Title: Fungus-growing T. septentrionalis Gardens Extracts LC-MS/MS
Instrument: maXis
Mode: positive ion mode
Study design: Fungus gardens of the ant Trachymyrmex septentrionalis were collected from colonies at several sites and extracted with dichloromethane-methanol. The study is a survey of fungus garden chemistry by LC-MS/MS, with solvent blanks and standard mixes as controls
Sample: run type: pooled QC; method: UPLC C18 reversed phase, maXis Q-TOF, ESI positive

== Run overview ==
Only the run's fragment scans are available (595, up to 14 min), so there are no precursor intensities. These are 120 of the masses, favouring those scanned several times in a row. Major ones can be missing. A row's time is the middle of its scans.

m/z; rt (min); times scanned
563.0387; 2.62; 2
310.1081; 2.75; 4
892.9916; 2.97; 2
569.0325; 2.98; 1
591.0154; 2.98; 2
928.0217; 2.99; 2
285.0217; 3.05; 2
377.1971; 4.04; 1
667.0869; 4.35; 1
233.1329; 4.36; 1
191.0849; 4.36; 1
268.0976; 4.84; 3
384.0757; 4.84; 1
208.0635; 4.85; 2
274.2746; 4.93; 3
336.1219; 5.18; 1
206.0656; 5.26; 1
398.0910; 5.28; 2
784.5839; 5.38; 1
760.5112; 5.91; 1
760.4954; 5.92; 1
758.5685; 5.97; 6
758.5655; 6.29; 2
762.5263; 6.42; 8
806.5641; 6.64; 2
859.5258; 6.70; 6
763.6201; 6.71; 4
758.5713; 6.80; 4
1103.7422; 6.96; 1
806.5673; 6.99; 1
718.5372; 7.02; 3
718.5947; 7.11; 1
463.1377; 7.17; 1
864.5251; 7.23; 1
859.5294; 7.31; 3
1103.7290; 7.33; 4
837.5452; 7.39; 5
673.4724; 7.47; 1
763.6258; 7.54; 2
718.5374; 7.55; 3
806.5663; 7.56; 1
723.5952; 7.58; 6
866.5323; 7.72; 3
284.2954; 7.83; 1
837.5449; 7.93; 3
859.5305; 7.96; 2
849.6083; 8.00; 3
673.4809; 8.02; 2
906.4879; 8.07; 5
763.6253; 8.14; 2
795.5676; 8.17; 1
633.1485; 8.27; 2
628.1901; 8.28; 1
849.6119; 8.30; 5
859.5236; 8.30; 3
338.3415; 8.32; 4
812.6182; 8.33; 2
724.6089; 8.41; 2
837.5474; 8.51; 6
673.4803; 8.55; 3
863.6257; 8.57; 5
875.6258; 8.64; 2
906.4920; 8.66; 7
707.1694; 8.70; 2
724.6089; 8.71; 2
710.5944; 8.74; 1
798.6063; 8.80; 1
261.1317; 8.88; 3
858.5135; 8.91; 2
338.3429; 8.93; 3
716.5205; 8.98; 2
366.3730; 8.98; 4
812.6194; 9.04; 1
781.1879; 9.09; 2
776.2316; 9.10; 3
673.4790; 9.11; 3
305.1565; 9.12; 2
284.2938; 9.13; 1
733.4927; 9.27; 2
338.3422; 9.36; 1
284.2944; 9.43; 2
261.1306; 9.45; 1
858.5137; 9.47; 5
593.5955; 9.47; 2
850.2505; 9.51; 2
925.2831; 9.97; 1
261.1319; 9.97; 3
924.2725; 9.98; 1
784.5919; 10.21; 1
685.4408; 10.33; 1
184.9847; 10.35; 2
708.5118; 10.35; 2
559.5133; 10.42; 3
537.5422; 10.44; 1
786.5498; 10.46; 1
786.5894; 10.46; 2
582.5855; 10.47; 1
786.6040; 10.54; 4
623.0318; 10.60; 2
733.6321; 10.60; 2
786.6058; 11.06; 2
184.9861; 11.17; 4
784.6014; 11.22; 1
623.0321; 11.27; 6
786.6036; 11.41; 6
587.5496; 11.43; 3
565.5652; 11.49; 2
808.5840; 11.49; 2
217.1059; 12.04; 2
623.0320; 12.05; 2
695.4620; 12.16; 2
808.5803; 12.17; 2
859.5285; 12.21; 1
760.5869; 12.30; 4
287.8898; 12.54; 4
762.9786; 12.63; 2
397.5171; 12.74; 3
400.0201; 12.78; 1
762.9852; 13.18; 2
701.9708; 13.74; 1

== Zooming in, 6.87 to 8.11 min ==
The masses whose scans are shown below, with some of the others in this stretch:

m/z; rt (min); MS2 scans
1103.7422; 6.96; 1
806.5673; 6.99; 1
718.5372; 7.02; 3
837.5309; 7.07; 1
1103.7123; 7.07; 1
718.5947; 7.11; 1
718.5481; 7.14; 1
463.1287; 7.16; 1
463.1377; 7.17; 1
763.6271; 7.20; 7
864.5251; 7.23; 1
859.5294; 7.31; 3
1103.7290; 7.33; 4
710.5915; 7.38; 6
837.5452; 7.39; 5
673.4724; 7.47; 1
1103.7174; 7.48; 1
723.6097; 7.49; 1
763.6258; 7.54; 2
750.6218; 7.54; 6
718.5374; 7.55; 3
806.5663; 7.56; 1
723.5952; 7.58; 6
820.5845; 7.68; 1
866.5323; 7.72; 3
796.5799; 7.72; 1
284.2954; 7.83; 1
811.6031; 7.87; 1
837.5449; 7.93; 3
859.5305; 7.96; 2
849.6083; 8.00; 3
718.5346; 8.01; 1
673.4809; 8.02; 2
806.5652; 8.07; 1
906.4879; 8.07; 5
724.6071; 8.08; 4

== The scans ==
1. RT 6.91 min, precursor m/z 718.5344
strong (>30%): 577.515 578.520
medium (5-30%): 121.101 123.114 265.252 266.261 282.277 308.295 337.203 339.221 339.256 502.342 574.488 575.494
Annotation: Level 3: PE 34:1 | C39H76NO8P | [M+H]+. Only the total of carbons and double bonds is known.
Fragment ions: 308.295 = C20H38NO+; 282.277 = C18H36NO+; 265.252 = C18H33O+; 121.101 = C9H13+

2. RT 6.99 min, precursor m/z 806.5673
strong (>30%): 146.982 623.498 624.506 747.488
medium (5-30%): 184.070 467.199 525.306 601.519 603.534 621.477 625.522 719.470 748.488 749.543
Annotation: Ion formula probably C46H81NO8P+. Class: Glycerophospholipids.
Fragment ions: 749.543 = C44H78O7P+; 748.488 = C42H71NO8P+; 719.470 = C41H68O8P+; 603.534 = C39H71O4+; 601.519 = C39H69O4+

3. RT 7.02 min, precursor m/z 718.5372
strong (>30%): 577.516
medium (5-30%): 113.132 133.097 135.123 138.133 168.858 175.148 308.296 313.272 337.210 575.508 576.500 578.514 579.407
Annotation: Lipid: PE 34:1 (C39H76NO8P, [M+H]+).
Fragment ions: 579.407 = C30H60O8P+; 578.514 = C36H68NO4+; 577.516 = C37H69O4+; 576.500 = C36H66NO4+; 575.508 = C37H67O4+; 313.272 = C19H37O3+; 308.296 = C20H38NO+; 175.148 = C13H19+; 113.132 = C8H17+

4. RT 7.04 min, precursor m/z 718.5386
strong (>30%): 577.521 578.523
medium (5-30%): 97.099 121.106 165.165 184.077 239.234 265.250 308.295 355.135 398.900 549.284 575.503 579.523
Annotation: Ion formula C39H77NO8P+; adduct and structure open. Class: Glycerophospholipids.
Fragment ions: 577.521 = C37H69O4+; 575.503 = C37H67O4+; 308.295 = C20H38NO+; 184.077 = C12H10NO+; 165.165 = C12H21+

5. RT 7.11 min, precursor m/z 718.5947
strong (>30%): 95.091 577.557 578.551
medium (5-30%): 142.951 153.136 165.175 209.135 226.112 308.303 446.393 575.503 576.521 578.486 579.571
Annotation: No formula scored well. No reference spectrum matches.

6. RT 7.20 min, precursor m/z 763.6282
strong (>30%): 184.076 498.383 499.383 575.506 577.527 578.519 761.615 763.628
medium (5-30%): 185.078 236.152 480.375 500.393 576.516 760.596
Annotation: No formula scored well. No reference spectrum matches.

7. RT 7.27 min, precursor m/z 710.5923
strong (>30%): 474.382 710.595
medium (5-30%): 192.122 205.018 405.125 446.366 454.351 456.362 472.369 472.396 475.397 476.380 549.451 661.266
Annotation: Ion formula probably C42H80NO7+. This scan alone may not settle the call.

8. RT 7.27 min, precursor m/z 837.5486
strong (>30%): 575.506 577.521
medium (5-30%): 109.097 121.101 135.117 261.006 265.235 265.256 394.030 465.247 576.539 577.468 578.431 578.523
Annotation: Likely the lipid PI 34:1 (C43H81O13P, [M+H]+).
Fragment ions: 577.521 = C37H69O4+; 577.468 = C32H65O8+; 575.506 = C37H67O4+; 465.247 = C18H42O11P+; 135.117 = C10H15+; 121.101 = C9H13+

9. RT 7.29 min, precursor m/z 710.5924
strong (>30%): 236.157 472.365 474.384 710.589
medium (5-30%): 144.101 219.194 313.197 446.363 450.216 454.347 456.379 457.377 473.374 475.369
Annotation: Ion formula probably C42H80NO7+.

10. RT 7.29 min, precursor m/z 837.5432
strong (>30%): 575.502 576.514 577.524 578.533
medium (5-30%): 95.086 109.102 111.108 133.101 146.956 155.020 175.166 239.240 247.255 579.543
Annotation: A weak lead: PI 34:1, C43H81O13P, [M+H]+. This scan alone may not settle the call.
Fragment ions: 577.524 = C37H69O4+; 576.514 = C37H68O4+•; 575.502 = C37H67O4+; 133.101 = C10H13+; 109.102 = C8H13+; 95.086 = C7H11+

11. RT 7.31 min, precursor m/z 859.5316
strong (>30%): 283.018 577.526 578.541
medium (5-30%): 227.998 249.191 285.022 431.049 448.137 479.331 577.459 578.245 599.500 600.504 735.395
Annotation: Comes out with scan 8, and together they fit one molecule, C43H81O13P, as [M+H]+ there and [M+Na]+ here. So this ion is probably C43H81NaO13P+.
Fragment ions: 577.459 = C32H66O6P+; 479.331 = C28H48O4P+; 283.018 = C6H13NaO9P+

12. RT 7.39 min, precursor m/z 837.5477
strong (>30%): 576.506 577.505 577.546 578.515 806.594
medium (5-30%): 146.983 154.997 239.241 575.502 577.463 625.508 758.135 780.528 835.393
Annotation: A weak lead: PI 34:1, C43H81O13P, [M+H]+.

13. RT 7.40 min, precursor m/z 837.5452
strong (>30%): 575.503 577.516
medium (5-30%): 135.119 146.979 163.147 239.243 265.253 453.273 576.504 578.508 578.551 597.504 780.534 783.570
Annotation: C43H82O13P+; most likely C43H81O13P as [M+H]+. No structure assigned. Class: Glycerophospholipids.
Fragment ions: 597.504 = C36H70O4P+; 577.516 = C37H69O4+; 575.503 = C37H67O4+; 265.253 = C18H33O+

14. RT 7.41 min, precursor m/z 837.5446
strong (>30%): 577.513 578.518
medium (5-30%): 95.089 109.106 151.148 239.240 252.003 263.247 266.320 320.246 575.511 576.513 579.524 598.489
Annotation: Likely the lipid PI 34:1 (C43H81O13P, [M+H]+).
Fragment ions: 576.513 = C37H68O4+•; 151.148 = C11H19+

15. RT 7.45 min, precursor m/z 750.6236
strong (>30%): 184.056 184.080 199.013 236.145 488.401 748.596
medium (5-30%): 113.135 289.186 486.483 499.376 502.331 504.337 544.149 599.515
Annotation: Ion formula probably C45H84NO7+. This scan alone may not settle the call.

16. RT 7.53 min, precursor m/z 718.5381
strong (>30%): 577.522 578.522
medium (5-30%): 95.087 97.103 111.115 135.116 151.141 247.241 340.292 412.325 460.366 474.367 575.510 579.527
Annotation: PE 34:1, C39H76NO8P, [M+H]+; phosphatidylethanolamine by its class-specific fragments.
Fragment ions: 577.522 = C37H69O4+; 247.241 = C18H31+; 135.116 = C10H15+; 95.087 = C7H11+

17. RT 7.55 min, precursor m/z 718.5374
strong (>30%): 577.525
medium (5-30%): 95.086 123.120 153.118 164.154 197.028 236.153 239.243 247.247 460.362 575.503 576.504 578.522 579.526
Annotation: Lipid: PE 34:1 (C39H76NO8P, [M+H]+).
Fragment ions: 575.503 = C37H67O4+; 95.086 = C7H11+

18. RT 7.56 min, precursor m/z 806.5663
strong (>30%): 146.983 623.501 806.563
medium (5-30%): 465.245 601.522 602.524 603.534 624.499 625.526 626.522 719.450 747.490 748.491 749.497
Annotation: Ion formula probably C44H82NNaO8P+. Class: Glycerophospholipids.
Fragment ions: 806.563 = C44H82NNaO8P+ precursor; 749.497 = C40H73NNaO8P+•; 747.490 = C41H73NaO8P+; 626.522 = C35H74NNaO4P+; 146.983 = C2H5NaO4P+

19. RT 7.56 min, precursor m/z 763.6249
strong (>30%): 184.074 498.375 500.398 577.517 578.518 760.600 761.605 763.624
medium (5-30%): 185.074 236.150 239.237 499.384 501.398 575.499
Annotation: No formula scored well. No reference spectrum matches.

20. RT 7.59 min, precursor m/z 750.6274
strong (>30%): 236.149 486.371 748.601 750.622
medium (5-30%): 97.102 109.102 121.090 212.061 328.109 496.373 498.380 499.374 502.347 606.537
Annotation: Ion formula probably C45H84NO7+. This scan alone may not settle the call.

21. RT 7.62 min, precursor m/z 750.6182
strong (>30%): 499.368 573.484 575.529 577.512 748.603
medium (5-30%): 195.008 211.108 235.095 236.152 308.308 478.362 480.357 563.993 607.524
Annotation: Ion formula probably C45H84NO7+. This scan alone may not settle the call.

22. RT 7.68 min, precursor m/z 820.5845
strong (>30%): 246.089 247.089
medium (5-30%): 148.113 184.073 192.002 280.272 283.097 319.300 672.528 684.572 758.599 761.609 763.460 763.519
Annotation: Ion formula probably C47H83NO8P+.
Fragment ions: 763.519 = C43H74NO8P+•; 684.572 = C40H79NO5P+; 319.300 = C22H39O+; 283.097 = C17H15O4+; 246.089 = C10H17NO4P+; 184.073 = C5H15NO4P+; 148.113 = C10H14N+

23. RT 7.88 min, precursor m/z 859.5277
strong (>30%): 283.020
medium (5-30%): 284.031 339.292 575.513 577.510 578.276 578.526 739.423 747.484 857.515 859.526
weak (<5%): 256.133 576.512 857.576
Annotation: Likely the lipid PI 34:1 (C43H81O13P, [M+Na]+).
Fragment ions: 859.526 = C43H81NaO13P+ precursor; 339.292 = C21H39O3+

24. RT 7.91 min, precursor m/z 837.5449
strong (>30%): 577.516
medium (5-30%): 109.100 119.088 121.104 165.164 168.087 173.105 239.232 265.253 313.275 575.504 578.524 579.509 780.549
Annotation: Appears at about the same time as scan 23, and the two masses fit one molecule, C43H81O13P, as [M+Na]+ there and [M+H]+ here. Likely the lipid PI 34:1 (C43H81O13P, [M+H]+).
Fragment ions: 575.504 = C37H67O4+; 313.275 = C19H37O3+; 265.253 = C18H33O+; 165.164 = C12H21+; 109.100 = C8H13+

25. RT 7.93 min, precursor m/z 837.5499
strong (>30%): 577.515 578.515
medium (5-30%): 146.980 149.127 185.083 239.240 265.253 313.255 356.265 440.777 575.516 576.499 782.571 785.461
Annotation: Elutes with scan 23, and the two masses fit one molecule, C43H81O13P, as [M+Na]+ there and [M+H]+ here. So this ion is probably C43H82O13P+.
Fragment ions: 313.255 = C22H33O+; 265.253 = C18H33O+

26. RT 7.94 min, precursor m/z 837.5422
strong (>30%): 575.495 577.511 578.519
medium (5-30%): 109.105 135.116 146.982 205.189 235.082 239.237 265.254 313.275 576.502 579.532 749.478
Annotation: Comes out with scan 23, and the two masses fit one molecule, C43H81O13P, as [M+Na]+ there and [M+H]+ here. Likely the lipid PI 34:1 (C43H81O13P, [M+H]+).
Fragment ions: 749.478 = C42H70O9P+; 579.532 = C37H71O4+; 313.275 = C19H37O3+; 265.254 = C18H33O+; 239.237 = C16H31O+; 235.082 = C9H15O7+; 135.116 = C10H15+

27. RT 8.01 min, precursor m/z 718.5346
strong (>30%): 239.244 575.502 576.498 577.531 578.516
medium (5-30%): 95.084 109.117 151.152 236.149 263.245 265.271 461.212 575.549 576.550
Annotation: Ion formula probably C39H77NO8P+.
Fragment ions: 578.516 = C36H68NO4+; 577.531 = C34H74O4P+; 576.498 = C36H66NO4+; 575.502 = C37H67O4+; 236.149 = C10H22NO5+

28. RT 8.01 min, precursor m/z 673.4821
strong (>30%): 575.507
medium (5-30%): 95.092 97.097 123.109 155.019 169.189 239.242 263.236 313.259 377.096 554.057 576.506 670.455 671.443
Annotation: C37H70O8P+; most likely C37H69O8P as [M+H]+. No structure assigned.

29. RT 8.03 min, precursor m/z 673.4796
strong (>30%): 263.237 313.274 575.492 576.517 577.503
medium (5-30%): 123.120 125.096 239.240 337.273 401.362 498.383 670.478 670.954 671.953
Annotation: Ion formula probably C37H70O8P+.

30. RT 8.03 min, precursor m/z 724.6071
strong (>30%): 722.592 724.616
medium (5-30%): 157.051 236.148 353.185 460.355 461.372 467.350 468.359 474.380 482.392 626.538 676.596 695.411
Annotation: Ion formula probably C43H82NO7+.

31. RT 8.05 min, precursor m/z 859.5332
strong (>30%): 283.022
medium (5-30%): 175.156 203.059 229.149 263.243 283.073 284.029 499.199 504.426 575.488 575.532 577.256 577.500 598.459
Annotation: Ion formula probably C43H81NaO13P+. Class: Glycerophospholipids.
Fragment ions: 575.488 = C33H67O7+

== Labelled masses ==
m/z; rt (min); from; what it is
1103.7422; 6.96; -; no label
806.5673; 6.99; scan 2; tentatively C46H81NO8P+
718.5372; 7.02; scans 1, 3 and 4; PE 34:1, C39H76NO8P [M+H]+
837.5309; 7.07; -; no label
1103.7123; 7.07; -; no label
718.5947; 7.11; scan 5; no label
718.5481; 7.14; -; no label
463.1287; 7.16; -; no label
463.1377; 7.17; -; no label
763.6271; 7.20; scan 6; no label
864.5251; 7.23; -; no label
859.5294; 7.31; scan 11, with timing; probably [M+Na]+ of the molecule that gives 837.5452 (likely PI 34:1)
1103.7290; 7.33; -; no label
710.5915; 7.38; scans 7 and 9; tentatively C42H80NO7+
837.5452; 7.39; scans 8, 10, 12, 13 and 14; likely PI 34:1, C43H81O13P [M+H]+
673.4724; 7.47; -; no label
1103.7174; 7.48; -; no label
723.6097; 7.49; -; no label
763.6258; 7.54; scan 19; no label
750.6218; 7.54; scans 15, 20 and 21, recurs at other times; tentatively C45H84NO7+ (perhaps background, or a peak's tail)
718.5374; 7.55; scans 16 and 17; PE 34:1, C39H76NO8P [M+H]+
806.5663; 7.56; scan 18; tentatively C44H82NNaO8P+
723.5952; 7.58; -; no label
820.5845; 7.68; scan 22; tentatively C47H83NO8P+
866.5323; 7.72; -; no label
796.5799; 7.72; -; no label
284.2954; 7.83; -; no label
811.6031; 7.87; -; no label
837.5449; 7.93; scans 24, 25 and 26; likely PI 34:1, C43H81O13P [M+H]+
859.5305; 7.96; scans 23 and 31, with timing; probably [M+Na]+ of the molecule that gives 837.5449 (likely PI 34:1)
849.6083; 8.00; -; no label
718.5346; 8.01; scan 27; tentatively C39H77NO8P+
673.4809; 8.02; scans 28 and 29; probably C37H69O8P [M+H]+
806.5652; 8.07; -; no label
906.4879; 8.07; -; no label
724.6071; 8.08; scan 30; tentatively C43H82NO7+

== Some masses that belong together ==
- At 7.39 min, 2 masses probably come from one molecule, likely PI 34:1 (C43H81O13P): 837.5452 [M+H]+ and 859.5294 [M+Na]+.
- At 7.93 min, 2 masses probably come from one molecule, likely PI 34:1 (C43H81O13P): 837.5449 [M+H]+ and 859.5305 [M+Na]+.